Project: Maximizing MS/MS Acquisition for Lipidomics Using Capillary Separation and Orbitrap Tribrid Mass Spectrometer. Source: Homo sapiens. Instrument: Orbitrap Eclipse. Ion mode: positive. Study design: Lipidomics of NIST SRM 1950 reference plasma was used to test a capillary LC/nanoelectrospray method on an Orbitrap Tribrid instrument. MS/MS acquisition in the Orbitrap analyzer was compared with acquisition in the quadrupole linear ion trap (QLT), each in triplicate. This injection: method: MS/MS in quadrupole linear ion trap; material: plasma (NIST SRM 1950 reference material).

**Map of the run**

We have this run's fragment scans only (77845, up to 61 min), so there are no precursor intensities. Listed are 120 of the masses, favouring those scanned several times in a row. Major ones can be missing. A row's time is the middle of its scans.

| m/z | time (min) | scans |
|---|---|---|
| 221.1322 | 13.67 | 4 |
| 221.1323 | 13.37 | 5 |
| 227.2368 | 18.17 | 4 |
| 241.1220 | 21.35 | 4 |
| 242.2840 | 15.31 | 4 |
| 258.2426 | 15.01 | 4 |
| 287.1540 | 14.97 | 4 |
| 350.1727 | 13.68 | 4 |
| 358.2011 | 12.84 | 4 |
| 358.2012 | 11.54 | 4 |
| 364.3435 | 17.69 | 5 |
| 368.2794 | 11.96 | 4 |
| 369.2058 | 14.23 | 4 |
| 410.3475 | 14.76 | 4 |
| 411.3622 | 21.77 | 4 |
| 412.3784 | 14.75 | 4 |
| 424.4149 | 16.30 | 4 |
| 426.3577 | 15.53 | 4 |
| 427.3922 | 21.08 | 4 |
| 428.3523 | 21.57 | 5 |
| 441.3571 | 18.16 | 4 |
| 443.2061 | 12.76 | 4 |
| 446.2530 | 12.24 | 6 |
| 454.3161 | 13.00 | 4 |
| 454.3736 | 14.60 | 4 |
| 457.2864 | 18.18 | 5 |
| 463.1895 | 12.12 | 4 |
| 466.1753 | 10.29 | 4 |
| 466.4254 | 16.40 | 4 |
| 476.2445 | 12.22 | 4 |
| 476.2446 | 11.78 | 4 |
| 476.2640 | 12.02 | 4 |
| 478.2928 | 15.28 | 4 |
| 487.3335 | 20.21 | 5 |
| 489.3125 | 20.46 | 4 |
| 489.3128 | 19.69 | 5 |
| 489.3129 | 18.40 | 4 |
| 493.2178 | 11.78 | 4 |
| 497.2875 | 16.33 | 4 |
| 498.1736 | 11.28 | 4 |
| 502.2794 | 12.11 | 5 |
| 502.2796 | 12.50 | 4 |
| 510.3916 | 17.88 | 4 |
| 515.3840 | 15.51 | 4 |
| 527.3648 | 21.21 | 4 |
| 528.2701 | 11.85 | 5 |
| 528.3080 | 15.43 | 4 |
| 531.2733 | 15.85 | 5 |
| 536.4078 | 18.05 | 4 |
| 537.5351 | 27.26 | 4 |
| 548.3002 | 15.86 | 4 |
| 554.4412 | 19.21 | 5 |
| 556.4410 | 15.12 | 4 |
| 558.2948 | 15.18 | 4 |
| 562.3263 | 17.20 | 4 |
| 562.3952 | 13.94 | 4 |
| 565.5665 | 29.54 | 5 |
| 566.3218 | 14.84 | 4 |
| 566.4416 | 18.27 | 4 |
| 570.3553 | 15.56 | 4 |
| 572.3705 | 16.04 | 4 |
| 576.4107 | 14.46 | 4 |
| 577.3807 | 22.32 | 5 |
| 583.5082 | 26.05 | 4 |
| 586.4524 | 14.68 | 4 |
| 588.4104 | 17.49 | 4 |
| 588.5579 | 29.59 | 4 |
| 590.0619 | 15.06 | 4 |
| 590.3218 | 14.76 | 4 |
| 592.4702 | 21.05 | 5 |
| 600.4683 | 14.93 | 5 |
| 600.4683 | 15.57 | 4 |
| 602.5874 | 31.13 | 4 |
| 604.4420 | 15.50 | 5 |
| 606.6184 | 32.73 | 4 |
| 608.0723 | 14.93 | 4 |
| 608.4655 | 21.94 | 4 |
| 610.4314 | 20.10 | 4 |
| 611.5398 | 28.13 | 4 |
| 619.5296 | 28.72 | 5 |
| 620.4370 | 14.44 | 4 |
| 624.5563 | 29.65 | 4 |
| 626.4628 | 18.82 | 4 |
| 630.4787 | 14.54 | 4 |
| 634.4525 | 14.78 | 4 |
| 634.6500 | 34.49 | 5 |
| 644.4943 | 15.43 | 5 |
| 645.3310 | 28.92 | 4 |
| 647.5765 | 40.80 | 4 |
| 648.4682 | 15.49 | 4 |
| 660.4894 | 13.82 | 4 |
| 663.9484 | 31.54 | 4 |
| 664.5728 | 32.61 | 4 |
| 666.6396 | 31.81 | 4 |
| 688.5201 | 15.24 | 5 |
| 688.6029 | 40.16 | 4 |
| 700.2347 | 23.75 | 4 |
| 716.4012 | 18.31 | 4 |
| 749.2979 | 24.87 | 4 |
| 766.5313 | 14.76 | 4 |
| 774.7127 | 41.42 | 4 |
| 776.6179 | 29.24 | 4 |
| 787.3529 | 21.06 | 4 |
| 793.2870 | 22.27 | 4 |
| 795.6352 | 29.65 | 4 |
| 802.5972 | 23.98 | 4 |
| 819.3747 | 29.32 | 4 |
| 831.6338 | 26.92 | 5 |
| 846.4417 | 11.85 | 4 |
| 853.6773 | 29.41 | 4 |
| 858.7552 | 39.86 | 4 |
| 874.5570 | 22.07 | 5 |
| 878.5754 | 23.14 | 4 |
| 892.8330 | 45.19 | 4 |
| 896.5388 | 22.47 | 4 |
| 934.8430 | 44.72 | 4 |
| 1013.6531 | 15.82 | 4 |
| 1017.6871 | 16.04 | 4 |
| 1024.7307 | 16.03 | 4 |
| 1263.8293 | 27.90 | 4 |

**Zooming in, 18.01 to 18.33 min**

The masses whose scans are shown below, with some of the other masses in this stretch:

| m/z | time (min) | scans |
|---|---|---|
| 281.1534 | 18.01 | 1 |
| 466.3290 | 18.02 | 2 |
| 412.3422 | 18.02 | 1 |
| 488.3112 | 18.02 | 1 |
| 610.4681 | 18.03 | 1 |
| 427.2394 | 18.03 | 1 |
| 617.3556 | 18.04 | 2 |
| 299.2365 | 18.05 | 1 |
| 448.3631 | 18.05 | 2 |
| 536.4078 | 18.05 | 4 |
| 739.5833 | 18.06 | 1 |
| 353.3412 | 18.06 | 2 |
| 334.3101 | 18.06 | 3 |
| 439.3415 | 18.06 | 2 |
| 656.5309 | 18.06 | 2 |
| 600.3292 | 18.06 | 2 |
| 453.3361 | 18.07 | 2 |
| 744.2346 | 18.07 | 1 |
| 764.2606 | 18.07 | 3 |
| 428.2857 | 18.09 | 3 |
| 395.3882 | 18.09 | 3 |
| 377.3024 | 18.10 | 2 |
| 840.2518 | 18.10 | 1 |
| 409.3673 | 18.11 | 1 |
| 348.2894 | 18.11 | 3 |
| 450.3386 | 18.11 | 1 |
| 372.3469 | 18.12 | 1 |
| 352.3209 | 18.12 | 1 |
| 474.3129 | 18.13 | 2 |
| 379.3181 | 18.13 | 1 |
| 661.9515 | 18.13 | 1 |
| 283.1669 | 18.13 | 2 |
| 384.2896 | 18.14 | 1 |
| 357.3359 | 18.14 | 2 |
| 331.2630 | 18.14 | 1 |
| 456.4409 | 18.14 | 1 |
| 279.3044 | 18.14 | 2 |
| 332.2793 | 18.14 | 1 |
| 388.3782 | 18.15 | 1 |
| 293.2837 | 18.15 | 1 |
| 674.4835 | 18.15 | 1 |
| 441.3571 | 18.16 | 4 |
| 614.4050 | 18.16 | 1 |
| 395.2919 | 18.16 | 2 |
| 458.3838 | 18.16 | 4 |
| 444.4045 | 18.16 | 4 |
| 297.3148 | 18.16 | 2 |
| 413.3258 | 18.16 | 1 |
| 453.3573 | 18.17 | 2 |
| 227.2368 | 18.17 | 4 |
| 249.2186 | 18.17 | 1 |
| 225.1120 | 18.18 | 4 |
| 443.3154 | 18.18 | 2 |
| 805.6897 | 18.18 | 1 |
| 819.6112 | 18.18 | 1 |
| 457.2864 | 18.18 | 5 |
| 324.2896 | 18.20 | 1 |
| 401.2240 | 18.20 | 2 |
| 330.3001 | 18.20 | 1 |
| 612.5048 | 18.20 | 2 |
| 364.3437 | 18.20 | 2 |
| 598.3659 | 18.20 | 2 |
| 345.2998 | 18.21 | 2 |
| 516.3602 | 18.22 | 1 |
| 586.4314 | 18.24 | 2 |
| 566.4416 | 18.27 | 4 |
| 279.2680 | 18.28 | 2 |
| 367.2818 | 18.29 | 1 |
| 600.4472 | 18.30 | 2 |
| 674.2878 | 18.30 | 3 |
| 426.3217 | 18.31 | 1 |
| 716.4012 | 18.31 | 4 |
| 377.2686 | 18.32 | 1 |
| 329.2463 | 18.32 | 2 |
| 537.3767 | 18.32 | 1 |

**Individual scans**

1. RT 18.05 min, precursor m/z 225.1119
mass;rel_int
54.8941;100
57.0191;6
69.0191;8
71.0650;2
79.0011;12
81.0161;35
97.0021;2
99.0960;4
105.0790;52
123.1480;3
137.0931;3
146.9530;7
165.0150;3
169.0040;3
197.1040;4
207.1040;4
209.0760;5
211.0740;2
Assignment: The ion is C12H17O4+. This scan alone may not settle the call.

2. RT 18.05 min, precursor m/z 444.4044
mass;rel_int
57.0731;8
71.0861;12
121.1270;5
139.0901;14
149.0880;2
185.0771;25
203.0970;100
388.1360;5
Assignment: The ion is C26H54NO4+. This scan alone may not settle the call. Some main peaks are unassigned, so the spectrum may be mixed.

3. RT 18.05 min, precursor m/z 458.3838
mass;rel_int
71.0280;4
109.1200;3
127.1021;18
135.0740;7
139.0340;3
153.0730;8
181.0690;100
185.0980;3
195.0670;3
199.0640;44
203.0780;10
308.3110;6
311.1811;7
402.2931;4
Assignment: The ion is C26H52NO5+. This scan alone may not settle the call. Some main peaks are unassigned, so the spectrum may be mixed.

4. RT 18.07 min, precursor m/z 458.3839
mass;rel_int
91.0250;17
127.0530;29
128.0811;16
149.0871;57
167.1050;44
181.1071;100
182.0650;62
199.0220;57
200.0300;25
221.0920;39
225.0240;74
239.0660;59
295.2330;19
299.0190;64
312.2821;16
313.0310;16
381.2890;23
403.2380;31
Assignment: The ion is C26H52NO5+. This scan alone may not settle the call. Some main peaks are unassigned, so the spectrum may be mixed.

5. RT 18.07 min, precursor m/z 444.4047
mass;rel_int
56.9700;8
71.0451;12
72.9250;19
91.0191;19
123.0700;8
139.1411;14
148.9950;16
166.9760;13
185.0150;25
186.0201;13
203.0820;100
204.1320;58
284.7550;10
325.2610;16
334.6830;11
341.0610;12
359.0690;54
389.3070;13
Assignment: The ion is C26H54NO4+. This scan alone may not settle the call. Some main peaks are unassigned, so the spectrum may be mixed.

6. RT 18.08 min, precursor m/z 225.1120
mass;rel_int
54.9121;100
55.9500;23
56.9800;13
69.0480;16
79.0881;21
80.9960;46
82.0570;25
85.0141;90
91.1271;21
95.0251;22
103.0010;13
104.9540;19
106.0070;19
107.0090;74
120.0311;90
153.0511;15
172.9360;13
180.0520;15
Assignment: The ion is C12H17O4+. This scan alone may not settle the call. Some main peaks are unassigned, so the spectrum may be mixed.

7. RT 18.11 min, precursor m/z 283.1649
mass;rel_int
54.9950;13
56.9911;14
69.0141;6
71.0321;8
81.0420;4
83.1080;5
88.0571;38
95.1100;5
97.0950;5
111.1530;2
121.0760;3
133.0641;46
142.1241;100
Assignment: Best ion formula, uncertain: C14H23N2O4+. This scan alone may not settle the call.

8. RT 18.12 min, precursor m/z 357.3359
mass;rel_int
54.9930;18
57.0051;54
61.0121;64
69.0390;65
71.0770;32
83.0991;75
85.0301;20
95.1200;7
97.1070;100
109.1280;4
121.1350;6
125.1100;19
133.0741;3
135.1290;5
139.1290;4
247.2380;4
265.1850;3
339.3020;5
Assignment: The ion is C22H45O3+. This scan alone may not settle the call. Some main peaks are unassigned, so the spectrum may be mixed.

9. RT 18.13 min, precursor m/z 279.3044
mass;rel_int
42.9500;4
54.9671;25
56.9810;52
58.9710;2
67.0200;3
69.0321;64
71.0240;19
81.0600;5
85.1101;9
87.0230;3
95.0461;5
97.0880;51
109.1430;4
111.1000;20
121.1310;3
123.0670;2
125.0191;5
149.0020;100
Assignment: The ion is C20H39+. This scan alone may not settle the call. Some main peaks are unassigned, so the spectrum may be mixed.

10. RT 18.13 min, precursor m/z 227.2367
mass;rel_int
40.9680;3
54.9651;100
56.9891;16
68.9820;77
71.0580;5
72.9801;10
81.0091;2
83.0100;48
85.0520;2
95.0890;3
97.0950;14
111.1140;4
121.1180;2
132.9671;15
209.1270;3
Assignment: The ion is C15H31O+. This scan alone may not settle the call. Some main peaks are unassigned, so the spectrum may be mixed.

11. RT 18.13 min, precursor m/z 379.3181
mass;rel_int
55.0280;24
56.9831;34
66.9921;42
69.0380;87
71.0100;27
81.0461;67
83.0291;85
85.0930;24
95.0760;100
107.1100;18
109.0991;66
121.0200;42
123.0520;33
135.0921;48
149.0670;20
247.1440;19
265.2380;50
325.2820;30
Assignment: The ion is C22H44NaO3+. Another ion of the same compound would help confirm this. Some main peaks are unassigned, so the spectrum may be mixed.

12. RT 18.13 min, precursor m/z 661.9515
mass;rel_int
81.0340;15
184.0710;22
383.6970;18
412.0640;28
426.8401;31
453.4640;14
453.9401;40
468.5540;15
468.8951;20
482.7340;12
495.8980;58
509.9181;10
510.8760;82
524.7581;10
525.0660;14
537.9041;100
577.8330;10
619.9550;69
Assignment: Likely inorganic or metal-containing ion.

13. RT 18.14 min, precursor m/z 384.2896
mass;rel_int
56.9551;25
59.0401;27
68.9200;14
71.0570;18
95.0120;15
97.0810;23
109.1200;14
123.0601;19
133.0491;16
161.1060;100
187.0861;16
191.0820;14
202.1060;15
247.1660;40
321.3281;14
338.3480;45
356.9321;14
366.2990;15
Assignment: No confident match or formula.

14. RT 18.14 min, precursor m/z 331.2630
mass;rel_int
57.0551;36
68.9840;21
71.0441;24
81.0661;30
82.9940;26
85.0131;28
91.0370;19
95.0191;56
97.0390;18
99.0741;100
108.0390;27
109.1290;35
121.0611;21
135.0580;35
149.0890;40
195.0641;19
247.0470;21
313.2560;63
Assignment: Not annotated.

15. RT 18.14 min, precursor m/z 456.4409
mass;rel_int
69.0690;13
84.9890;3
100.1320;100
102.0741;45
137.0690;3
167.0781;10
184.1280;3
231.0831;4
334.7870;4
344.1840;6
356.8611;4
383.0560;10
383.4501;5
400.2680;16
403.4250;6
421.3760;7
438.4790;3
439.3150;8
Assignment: Best ion formula, uncertain: C28H58NO3+. Some main peaks are unassigned, so the spectrum may be mixed.

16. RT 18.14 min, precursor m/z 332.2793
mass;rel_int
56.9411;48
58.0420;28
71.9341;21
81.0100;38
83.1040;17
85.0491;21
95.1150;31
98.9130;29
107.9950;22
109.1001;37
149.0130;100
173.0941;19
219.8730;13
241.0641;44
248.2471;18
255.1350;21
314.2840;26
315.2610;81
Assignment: Best ion formula, uncertain: C18H38NO4+. Some main peaks are unassigned, so the spectrum may be mixed.

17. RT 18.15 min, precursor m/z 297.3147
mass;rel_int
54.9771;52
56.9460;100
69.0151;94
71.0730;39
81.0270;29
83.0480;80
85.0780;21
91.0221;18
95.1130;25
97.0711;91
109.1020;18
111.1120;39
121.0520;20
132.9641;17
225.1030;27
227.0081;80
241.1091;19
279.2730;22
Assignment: Best ion formula, uncertain: C20H41O+. This scan alone may not settle the call. Some main peaks are unassigned, so the spectrum may be mixed.

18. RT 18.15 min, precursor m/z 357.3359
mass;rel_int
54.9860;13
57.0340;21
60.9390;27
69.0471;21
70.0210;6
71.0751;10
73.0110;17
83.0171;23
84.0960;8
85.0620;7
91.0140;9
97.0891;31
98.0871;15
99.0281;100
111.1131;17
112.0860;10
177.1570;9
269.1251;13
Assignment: The ion is C22H45O3+. This scan alone may not settle the call. Some main peaks are unassigned, so the spectrum may be mixed.

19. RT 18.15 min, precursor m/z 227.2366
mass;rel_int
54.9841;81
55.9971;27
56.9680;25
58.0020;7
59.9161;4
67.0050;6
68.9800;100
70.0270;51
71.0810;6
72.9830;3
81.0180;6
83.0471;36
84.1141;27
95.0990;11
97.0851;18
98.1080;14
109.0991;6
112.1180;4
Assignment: The ion is C15H31O+. This scan alone may not settle the call. Some main peaks are unassigned, so the spectrum may be mixed.

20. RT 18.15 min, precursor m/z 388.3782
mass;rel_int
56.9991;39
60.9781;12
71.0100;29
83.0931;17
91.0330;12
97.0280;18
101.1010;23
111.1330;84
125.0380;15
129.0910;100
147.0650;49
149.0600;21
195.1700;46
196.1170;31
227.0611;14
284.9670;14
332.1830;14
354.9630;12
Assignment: Unassigned.

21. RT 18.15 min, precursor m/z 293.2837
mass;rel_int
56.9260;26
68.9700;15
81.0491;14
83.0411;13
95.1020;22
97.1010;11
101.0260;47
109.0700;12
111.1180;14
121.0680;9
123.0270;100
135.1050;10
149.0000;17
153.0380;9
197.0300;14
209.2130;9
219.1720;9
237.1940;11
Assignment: No confident match or formula.

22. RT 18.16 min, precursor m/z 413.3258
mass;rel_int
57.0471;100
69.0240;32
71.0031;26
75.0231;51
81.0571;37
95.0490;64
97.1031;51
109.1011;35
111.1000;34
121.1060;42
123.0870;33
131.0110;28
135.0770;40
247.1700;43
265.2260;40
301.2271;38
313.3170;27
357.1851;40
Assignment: Best ion formula, uncertain: C24H45O5+. Some main peaks are unassigned, so the spectrum may be mixed.

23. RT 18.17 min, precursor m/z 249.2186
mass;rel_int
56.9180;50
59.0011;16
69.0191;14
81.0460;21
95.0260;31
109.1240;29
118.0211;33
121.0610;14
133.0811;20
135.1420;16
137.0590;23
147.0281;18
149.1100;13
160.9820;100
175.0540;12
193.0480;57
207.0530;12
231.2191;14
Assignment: The ion is C15H30NaO+. Another ion of the same compound would help confirm this. Some main peaks are unassigned, so the spectrum may be mixed.

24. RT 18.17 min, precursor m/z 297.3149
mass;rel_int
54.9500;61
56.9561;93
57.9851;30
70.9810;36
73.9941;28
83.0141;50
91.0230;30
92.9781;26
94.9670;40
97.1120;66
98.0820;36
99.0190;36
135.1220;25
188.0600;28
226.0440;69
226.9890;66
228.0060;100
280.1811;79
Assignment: The ion is C20H41O+. This scan alone may not settle the call. Some main peaks are unassigned, so the spectrum may be mixed.

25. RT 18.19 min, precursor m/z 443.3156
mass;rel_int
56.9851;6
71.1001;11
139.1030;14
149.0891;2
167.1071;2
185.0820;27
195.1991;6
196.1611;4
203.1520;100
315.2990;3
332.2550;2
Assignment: Best ion formula, uncertain: C28H43O4+. This scan alone may not settle the call. Some main peaks are unassigned, so the spectrum may be mixed.

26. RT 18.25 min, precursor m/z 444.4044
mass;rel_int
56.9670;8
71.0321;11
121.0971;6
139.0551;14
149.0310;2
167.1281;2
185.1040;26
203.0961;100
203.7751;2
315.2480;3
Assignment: The ion is C26H54NO4+. This scan alone may not settle the call.

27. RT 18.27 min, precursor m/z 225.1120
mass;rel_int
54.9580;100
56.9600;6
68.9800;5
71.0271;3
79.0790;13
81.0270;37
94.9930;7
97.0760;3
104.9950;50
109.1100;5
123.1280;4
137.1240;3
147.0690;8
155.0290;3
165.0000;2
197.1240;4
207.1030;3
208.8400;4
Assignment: The ion is C12H17O4+. This scan alone may not settle the call.

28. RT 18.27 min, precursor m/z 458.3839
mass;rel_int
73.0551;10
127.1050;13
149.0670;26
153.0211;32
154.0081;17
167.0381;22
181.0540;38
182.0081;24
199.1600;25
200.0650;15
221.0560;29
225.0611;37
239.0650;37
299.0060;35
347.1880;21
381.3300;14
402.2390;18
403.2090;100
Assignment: The ion is C26H52NO5+. This scan alone may not settle the call. Some main peaks are unassigned, so the spectrum may be mixed.

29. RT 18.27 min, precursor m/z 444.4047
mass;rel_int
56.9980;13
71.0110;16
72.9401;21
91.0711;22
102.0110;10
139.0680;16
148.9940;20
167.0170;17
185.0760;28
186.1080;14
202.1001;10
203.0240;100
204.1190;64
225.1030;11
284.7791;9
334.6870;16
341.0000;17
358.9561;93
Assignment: The ion is C26H54NO4+. This scan alone may not settle the call. Some main peaks are unassigned, so the spectrum may be mixed.

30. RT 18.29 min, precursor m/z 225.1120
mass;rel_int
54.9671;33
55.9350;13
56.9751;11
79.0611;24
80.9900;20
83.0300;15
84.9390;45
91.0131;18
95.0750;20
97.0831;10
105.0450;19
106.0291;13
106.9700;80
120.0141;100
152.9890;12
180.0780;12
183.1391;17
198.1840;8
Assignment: The ion is C12H17O4+. This scan alone may not settle the call. Some main peaks are unassigned, so the spectrum may be mixed.

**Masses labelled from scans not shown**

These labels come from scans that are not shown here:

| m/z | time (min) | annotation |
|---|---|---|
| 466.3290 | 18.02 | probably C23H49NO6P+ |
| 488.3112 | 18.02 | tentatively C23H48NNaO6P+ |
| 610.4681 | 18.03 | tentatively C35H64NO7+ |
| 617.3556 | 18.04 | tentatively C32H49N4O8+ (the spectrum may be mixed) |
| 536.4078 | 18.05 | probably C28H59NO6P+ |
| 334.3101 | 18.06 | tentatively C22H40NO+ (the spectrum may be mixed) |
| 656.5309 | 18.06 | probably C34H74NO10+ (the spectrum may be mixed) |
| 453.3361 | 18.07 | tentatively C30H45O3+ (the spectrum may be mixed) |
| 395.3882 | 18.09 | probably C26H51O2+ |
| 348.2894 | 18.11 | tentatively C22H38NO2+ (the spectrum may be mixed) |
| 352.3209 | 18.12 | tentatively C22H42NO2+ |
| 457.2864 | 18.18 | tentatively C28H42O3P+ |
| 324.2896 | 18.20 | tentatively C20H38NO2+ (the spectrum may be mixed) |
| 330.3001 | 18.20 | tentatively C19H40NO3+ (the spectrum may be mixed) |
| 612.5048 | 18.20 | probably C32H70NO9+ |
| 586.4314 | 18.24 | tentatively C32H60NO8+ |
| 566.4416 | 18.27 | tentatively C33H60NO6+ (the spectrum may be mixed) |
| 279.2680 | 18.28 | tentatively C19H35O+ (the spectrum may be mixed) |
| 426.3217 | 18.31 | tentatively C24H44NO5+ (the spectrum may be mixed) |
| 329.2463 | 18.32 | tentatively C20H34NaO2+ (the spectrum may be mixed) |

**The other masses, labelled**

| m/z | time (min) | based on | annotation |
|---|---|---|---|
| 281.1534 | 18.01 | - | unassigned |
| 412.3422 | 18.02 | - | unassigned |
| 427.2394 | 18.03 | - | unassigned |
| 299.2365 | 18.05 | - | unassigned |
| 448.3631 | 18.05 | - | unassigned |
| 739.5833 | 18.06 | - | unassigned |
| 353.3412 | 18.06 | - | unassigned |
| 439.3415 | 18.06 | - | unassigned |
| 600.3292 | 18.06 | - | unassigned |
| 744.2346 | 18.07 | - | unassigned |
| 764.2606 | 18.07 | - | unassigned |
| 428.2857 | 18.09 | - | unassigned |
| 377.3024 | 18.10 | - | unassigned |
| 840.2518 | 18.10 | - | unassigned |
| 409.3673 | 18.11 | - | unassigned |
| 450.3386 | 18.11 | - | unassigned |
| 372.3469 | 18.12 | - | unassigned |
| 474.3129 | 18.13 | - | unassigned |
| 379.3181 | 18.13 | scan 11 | probably C22H44NaO3+ (the spectrum may be mixed) |
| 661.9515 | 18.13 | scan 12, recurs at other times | probably an inorganic or metal-containing ion (perhaps background, or a peak's tail) |
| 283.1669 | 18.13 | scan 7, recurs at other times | tentatively C14H23N2O4+ (perhaps background, or a peak's tail) |
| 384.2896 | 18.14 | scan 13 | unassigned |
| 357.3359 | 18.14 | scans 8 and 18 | probably C22H45O3+ (the spectrum may be mixed) |
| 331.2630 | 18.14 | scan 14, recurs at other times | unassigned (perhaps background, or a peak's tail) |
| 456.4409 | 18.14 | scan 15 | tentatively C28H58NO3+ (the spectrum may be mixed) |
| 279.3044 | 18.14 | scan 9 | probably C20H39+ (the spectrum may be mixed) |
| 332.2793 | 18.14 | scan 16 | tentatively C18H38NO4+ (the spectrum may be mixed) |
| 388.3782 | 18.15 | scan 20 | unassigned |
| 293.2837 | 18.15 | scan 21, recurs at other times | unassigned (perhaps background, or a peak's tail) |
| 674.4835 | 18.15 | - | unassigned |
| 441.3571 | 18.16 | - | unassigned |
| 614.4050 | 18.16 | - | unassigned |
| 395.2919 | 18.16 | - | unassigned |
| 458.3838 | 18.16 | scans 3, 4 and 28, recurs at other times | probably C26H52NO5+ (the spectrum may be mixed) (perhaps background, or a peak's tail) |
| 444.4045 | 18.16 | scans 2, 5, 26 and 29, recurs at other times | probably C26H54NO4+ (the spectrum may be mixed) (perhaps background, or a peak's tail) |
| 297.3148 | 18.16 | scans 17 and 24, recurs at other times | tentatively C20H41O+ (the spectrum may be mixed) (perhaps background, or a peak's tail) |
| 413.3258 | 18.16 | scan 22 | tentatively C24H45O5+ (the spectrum may be mixed) |
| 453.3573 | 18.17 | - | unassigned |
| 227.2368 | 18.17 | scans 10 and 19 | probably C15H31O+ (the spectrum may be mixed) |
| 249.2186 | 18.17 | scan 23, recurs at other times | probably C15H30NaO+ (the spectrum may be mixed) (perhaps background, or a peak's tail) |
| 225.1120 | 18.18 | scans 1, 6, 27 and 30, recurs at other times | probably C12H17O4+ (perhaps background, or a peak's tail) |
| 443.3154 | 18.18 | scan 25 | tentatively C28H43O4+ (the spectrum may be mixed) |
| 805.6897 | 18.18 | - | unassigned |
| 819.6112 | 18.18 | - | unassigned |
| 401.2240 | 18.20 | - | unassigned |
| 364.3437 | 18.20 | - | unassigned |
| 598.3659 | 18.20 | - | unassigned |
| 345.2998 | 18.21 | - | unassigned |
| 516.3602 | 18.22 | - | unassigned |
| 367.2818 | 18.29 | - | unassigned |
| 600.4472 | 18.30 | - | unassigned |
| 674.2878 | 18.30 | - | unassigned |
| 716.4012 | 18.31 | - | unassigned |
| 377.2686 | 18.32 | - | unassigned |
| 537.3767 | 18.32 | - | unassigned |